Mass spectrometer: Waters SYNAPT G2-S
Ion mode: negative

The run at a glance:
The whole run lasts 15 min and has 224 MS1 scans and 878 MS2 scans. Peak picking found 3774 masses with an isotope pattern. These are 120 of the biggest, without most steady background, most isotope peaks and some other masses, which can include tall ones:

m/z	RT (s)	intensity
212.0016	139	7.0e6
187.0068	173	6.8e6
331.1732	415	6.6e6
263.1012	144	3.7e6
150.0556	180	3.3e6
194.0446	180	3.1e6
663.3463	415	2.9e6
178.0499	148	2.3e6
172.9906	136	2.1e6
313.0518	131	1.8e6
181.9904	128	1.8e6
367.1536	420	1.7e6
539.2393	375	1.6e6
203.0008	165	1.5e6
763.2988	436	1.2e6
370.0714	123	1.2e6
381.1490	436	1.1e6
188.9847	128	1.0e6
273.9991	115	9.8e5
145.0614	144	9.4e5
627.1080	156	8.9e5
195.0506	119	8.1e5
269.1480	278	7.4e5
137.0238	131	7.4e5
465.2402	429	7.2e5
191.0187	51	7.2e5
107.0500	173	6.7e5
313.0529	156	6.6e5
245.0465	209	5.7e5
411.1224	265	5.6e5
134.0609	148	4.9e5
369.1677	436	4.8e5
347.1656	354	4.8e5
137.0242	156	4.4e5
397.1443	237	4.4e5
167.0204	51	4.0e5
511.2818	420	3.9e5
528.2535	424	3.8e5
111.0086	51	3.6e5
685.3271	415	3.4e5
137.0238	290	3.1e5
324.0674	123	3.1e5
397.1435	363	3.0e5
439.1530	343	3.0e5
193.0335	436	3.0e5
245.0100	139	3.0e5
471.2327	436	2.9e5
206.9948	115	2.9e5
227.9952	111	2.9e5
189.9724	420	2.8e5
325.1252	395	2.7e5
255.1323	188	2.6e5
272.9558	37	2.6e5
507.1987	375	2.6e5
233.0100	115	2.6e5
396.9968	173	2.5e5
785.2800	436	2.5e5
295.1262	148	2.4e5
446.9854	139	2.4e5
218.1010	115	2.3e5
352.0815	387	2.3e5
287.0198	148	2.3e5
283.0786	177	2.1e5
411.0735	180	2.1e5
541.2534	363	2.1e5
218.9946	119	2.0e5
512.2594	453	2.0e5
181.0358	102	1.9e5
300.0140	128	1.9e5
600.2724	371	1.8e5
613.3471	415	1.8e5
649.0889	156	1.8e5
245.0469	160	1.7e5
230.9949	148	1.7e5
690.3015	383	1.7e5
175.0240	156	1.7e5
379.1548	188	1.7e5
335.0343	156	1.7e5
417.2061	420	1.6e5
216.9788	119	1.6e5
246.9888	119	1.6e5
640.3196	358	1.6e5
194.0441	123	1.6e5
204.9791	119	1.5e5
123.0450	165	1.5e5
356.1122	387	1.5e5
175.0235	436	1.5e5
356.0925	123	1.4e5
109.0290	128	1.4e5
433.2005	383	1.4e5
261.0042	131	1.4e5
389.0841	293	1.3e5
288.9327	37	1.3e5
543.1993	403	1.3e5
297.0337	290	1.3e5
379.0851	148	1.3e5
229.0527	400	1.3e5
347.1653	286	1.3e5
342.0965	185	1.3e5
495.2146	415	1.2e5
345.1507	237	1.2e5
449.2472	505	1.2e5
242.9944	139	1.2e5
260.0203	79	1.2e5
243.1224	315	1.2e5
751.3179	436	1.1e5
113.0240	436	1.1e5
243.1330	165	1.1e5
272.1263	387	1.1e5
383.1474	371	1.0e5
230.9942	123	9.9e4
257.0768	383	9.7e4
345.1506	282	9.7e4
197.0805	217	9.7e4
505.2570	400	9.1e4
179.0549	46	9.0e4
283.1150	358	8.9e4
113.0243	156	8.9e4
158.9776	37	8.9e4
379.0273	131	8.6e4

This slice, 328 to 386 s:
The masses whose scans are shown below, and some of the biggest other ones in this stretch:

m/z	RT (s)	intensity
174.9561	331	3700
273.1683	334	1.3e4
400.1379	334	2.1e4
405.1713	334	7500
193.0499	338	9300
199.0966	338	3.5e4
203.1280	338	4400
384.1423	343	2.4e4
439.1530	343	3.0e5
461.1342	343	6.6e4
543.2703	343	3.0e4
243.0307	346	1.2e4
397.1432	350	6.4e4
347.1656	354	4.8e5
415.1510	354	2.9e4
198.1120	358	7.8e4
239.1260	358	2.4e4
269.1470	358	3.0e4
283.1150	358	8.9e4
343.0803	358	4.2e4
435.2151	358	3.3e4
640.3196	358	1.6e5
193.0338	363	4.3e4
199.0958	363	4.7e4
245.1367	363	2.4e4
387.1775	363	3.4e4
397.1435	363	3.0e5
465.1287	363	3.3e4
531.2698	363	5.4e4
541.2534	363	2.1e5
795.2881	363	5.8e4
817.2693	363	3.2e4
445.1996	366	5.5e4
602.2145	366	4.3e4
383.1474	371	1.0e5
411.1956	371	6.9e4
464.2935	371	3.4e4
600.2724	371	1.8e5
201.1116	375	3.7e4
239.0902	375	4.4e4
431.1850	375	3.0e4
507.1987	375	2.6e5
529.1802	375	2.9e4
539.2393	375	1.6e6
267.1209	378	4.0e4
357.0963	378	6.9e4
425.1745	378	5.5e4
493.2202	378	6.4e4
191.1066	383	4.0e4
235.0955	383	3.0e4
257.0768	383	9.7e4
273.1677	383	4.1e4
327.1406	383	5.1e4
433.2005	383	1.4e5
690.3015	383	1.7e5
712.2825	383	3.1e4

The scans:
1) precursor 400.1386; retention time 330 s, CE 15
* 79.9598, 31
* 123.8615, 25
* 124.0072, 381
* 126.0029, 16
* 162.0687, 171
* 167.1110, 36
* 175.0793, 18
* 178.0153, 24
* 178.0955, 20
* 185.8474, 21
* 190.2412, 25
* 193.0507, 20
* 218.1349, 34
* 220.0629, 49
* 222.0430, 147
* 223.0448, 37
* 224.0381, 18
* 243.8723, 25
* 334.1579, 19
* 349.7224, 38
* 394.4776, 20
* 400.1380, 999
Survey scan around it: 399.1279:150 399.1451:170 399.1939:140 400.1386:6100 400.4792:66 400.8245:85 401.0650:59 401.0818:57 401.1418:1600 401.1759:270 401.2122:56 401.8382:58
Formula candidates: C13H26N3O9S- 0.12.

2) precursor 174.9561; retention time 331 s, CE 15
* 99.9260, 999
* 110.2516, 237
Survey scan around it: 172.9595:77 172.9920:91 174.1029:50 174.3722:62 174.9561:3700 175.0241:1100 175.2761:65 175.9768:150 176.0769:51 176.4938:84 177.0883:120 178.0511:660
Ion formula probably CH5O6P2-. This scan alone may not settle the call. Some main peaks are unassigned, so the spectrum may be mixed.

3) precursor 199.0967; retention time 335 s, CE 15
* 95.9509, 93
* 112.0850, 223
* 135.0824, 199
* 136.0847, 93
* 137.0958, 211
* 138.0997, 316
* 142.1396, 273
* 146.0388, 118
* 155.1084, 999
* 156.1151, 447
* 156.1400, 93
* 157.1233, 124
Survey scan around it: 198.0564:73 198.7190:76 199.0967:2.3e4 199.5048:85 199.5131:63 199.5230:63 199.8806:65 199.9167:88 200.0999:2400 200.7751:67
Ion C10H15O4-, likely [M-H]- of C10H16O4; structure open.

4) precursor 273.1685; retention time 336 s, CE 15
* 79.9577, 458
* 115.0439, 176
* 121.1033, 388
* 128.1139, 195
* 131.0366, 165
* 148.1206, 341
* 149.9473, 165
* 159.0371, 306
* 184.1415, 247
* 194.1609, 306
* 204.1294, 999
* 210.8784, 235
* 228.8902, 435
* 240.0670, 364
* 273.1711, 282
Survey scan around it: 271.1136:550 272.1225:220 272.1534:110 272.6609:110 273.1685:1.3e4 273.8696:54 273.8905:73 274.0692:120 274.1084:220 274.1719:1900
Ion formula probably C14H25O5-. This scan alone may not settle the call. Some main peaks are unassigned, so the spectrum may be mixed.

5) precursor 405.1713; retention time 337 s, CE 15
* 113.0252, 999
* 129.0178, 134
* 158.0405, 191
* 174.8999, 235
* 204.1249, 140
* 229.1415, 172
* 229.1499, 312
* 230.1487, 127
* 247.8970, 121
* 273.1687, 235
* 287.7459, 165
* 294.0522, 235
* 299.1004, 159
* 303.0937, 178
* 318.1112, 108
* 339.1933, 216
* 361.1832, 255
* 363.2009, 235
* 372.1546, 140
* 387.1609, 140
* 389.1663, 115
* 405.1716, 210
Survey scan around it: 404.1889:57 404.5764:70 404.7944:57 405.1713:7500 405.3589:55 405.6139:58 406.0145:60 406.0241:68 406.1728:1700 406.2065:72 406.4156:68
Losses from the precursor: H2O to 387.1609, CO2 to 361.1832, C6H8O6 to 229.1415.

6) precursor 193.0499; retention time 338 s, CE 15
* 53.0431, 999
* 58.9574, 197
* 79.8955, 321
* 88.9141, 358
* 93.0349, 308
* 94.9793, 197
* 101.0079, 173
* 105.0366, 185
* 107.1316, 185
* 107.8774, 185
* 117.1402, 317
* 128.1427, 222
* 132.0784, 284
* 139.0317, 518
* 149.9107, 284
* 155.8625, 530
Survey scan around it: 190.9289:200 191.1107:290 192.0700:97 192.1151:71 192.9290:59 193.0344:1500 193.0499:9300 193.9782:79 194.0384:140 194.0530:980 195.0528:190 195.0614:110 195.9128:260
Ion formula probably C10H9O4-. This scan alone may not settle the call. Some main peaks are unassigned, so the spectrum may be mixed.

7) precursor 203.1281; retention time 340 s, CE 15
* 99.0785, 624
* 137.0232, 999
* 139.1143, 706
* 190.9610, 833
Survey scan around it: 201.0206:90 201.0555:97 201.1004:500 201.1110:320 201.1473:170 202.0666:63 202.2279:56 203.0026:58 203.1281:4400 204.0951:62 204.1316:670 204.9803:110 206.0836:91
Ion C10H19O4-, likely [M-H]- of C10H20O4; structure open. Some main peaks are unassigned, so the spectrum may be mixed.

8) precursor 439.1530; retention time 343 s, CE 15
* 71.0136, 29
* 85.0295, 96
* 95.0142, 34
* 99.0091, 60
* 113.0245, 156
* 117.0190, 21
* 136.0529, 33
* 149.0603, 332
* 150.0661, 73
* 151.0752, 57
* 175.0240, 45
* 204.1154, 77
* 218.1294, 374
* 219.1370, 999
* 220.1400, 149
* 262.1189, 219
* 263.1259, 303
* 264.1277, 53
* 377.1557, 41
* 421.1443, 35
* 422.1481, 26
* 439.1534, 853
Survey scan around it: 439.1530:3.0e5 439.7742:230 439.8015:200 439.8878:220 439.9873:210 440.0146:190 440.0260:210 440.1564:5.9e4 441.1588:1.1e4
Unassigned.

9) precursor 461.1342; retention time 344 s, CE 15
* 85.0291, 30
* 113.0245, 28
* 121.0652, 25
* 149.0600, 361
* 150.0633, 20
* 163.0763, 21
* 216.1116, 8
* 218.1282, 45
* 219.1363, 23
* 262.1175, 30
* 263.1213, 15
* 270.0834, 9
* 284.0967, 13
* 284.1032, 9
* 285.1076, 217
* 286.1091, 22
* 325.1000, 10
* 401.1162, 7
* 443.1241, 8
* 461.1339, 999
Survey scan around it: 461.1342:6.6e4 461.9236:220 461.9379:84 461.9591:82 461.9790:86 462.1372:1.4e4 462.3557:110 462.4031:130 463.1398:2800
Formula candidates: C25H21N2O7- 0.19.

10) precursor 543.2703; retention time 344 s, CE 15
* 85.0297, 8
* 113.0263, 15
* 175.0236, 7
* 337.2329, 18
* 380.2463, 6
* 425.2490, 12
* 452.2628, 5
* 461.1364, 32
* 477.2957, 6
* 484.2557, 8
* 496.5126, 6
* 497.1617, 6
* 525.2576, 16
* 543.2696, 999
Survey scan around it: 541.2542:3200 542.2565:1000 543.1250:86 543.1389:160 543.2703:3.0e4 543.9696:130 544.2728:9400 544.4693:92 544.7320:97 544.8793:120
Losses from the precursor: H2O to 525.2576.

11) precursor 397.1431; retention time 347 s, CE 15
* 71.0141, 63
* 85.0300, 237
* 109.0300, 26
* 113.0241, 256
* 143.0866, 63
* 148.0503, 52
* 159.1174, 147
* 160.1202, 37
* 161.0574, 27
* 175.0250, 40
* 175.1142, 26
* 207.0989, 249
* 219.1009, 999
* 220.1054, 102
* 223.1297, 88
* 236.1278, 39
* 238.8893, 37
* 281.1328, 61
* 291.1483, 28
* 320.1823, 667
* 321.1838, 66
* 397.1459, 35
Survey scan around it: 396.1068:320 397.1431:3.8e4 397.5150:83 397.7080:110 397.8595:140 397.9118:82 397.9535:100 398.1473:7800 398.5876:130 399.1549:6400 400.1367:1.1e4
Unassigned.

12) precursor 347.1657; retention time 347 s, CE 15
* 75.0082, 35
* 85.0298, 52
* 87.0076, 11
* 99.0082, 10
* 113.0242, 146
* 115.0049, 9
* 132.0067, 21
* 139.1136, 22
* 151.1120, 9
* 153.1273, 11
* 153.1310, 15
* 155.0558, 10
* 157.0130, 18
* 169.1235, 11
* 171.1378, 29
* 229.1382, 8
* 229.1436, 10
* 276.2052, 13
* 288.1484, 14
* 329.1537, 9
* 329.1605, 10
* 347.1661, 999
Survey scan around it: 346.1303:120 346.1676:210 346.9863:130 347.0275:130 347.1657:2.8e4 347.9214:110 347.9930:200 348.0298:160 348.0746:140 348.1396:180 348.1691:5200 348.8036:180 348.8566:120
Formula candidates: C16H28O6P- 0.30.

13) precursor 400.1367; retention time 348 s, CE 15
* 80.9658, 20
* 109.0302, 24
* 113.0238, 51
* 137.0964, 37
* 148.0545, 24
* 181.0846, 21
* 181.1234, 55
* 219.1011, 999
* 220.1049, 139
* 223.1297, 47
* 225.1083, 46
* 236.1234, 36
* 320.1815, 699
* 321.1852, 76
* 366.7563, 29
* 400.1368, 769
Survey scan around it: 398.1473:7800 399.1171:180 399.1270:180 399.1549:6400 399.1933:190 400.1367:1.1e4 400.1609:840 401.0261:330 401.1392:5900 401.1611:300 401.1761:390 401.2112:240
Losses from the precursor: SO3 to 320.1815.

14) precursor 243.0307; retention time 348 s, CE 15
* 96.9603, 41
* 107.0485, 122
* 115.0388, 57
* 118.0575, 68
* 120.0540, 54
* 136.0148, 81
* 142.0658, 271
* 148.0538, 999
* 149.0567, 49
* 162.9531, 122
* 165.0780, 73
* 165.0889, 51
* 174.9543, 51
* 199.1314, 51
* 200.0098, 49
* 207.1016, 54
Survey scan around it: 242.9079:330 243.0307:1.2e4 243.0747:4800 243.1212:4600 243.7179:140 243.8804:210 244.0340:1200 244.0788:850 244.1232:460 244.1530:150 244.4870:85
Ion formula probably C13H7O5-. Possibly formed in the source. Some main peaks are unassigned, so the spectrum may be mixed. The spectrum may be mixed.

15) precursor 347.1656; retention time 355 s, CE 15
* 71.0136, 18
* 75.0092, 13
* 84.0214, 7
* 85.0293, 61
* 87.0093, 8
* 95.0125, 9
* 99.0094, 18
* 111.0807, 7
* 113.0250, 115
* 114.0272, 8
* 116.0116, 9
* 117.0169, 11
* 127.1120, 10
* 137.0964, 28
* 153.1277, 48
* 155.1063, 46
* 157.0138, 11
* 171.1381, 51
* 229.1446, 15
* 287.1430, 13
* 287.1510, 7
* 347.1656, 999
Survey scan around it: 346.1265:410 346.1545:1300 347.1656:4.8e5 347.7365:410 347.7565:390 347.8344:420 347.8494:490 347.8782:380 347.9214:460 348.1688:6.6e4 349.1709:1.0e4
Losses from the precursor: C2H4O2 to 287.1430.

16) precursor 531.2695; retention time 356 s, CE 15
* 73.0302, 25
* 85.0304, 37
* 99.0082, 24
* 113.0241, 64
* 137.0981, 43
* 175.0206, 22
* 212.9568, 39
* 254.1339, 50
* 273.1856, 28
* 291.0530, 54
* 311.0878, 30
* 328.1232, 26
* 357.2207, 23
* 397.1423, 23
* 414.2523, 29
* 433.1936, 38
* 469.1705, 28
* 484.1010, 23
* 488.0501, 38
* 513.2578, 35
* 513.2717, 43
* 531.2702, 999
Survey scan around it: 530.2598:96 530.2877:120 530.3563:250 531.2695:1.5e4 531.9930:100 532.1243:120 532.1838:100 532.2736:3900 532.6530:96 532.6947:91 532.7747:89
Losses from the precursor: H2O to 513.2578.

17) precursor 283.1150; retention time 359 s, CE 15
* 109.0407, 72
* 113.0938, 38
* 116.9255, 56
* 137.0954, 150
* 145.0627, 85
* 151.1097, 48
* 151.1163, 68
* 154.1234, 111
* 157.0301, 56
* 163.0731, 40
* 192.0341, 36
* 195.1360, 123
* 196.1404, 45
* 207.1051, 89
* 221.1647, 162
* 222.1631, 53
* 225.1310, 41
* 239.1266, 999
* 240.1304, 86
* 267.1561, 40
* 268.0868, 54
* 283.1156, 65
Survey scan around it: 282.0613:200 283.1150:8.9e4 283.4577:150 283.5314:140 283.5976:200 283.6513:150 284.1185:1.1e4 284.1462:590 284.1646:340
Formula candidates: C9H19N2O8- 0.15. Losses from the precursor: CO2 to 239.1266.

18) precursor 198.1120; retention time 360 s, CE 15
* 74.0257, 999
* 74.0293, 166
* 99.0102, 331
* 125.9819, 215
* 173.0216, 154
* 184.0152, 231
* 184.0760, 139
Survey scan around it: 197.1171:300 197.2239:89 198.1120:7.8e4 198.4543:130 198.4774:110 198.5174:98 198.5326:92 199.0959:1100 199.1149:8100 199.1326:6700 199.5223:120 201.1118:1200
Ion C10H16NO3-, likely [M-H]- of C10H17NO3; structure open. This scan alone may not settle the call.
Peaks:
99.0102 = C4H3O3- (loss of C6H13N)
74.0257 = C2H4NO2-

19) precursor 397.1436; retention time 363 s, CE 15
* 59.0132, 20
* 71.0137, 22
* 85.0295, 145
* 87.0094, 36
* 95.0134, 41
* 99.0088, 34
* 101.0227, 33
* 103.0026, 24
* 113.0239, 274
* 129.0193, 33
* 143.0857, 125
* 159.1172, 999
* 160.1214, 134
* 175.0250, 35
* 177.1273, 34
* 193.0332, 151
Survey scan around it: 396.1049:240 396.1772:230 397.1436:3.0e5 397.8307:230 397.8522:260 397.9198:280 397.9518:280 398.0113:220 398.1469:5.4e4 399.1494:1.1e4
Formula candidates: C18H25N2O6S- 0.36.

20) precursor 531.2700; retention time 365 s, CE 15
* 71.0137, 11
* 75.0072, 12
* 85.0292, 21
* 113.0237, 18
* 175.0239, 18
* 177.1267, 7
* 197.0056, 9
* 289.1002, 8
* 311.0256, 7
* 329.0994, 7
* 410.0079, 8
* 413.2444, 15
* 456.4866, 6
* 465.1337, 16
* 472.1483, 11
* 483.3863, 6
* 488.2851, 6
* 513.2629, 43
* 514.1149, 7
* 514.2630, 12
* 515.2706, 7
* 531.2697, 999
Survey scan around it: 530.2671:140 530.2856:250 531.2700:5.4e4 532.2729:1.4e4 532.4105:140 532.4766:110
Losses from the precursor: H2O to 513.2629.

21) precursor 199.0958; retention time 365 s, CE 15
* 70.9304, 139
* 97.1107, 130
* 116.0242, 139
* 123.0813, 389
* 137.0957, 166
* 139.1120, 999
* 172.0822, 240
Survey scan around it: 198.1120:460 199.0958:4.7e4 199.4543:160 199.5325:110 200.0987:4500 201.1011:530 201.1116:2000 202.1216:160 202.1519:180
Ion C10H15O4-, likely [M-H]- of C10H16O4; structure open. This scan alone may not settle the call.
Peaks:
123.0813 = C8H11O- (loss of C2H4O3)
Chance of each structure for C10H16O4 [M-H]-:
4-hex-5-enoxy-4-oxobutanoic acid, C=CCCCCOC(=O)CCC(=O)O (in silico) (0.09)
4-cyclohexyloxy-4-oxobutanoic acid, O=C(O)CCC(=O)OC1CCCCC1 (0.03)
none of these (0.88)

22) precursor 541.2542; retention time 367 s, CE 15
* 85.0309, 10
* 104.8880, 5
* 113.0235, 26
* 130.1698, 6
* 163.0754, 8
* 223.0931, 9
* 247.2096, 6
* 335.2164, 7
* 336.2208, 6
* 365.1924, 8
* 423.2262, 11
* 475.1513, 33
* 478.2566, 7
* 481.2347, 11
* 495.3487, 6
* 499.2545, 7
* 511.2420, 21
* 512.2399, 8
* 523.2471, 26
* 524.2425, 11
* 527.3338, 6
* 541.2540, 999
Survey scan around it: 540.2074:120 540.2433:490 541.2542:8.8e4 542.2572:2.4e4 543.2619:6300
Losses from the precursor: H2O to 523.2471, CH2O to 511.2420, C2H4O2 to 481.2347.

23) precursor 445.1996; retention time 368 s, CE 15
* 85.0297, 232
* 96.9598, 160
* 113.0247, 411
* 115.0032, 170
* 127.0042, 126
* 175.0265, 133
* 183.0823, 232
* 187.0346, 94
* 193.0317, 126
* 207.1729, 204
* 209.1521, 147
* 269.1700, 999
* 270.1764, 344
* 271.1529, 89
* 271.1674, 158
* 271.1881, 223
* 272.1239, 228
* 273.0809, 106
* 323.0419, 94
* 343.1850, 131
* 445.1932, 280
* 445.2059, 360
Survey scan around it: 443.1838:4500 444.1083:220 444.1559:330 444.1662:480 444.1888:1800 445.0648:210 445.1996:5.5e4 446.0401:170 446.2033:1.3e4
Losses from the precursor: C6H8O6 to 269.1700.

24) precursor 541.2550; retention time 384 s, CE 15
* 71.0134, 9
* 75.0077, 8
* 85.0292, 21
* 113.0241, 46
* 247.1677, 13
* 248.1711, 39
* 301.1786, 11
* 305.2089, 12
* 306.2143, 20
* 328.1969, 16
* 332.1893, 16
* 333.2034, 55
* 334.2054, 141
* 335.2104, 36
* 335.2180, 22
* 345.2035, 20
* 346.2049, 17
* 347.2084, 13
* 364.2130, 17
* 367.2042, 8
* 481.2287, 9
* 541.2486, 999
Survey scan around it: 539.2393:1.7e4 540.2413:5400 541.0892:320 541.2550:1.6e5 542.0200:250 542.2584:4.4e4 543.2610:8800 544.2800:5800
No annotation.

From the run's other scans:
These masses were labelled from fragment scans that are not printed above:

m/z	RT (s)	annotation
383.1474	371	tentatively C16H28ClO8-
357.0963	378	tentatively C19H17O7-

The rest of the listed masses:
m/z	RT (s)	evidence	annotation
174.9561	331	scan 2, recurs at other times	tentatively CH5O6P2- (the spectrum may be mixed) (perhaps background, or a peak's tail)
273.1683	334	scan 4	tentatively C14H25O5- (the spectrum may be mixed)
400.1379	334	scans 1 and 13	unknown
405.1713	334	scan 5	unknown
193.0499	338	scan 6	tentatively C10H9O4- (the spectrum may be mixed)
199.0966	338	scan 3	probably C10H16O4 [M-H]-
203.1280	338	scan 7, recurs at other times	probably C10H20O4 [M-H]- (the spectrum may be mixed) (perhaps background, or a peak's tail)
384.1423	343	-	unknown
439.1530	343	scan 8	unknown
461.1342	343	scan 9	unknown
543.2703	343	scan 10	unknown
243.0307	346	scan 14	tentatively C13H7O5- (the spectrum may be mixed)
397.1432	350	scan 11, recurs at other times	unknown (perhaps background, or a peak's tail)
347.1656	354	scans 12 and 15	unknown
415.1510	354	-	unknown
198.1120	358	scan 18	probably C10H17NO3 [M-H]-
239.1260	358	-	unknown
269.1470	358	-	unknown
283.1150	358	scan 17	unknown
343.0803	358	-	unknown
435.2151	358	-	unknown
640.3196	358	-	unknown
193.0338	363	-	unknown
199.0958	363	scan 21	probably C10H16O4 [M-H]-
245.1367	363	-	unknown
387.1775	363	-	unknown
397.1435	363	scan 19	unknown
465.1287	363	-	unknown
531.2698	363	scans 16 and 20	unknown
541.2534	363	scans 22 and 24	unknown
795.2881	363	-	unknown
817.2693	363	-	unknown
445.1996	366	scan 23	unknown
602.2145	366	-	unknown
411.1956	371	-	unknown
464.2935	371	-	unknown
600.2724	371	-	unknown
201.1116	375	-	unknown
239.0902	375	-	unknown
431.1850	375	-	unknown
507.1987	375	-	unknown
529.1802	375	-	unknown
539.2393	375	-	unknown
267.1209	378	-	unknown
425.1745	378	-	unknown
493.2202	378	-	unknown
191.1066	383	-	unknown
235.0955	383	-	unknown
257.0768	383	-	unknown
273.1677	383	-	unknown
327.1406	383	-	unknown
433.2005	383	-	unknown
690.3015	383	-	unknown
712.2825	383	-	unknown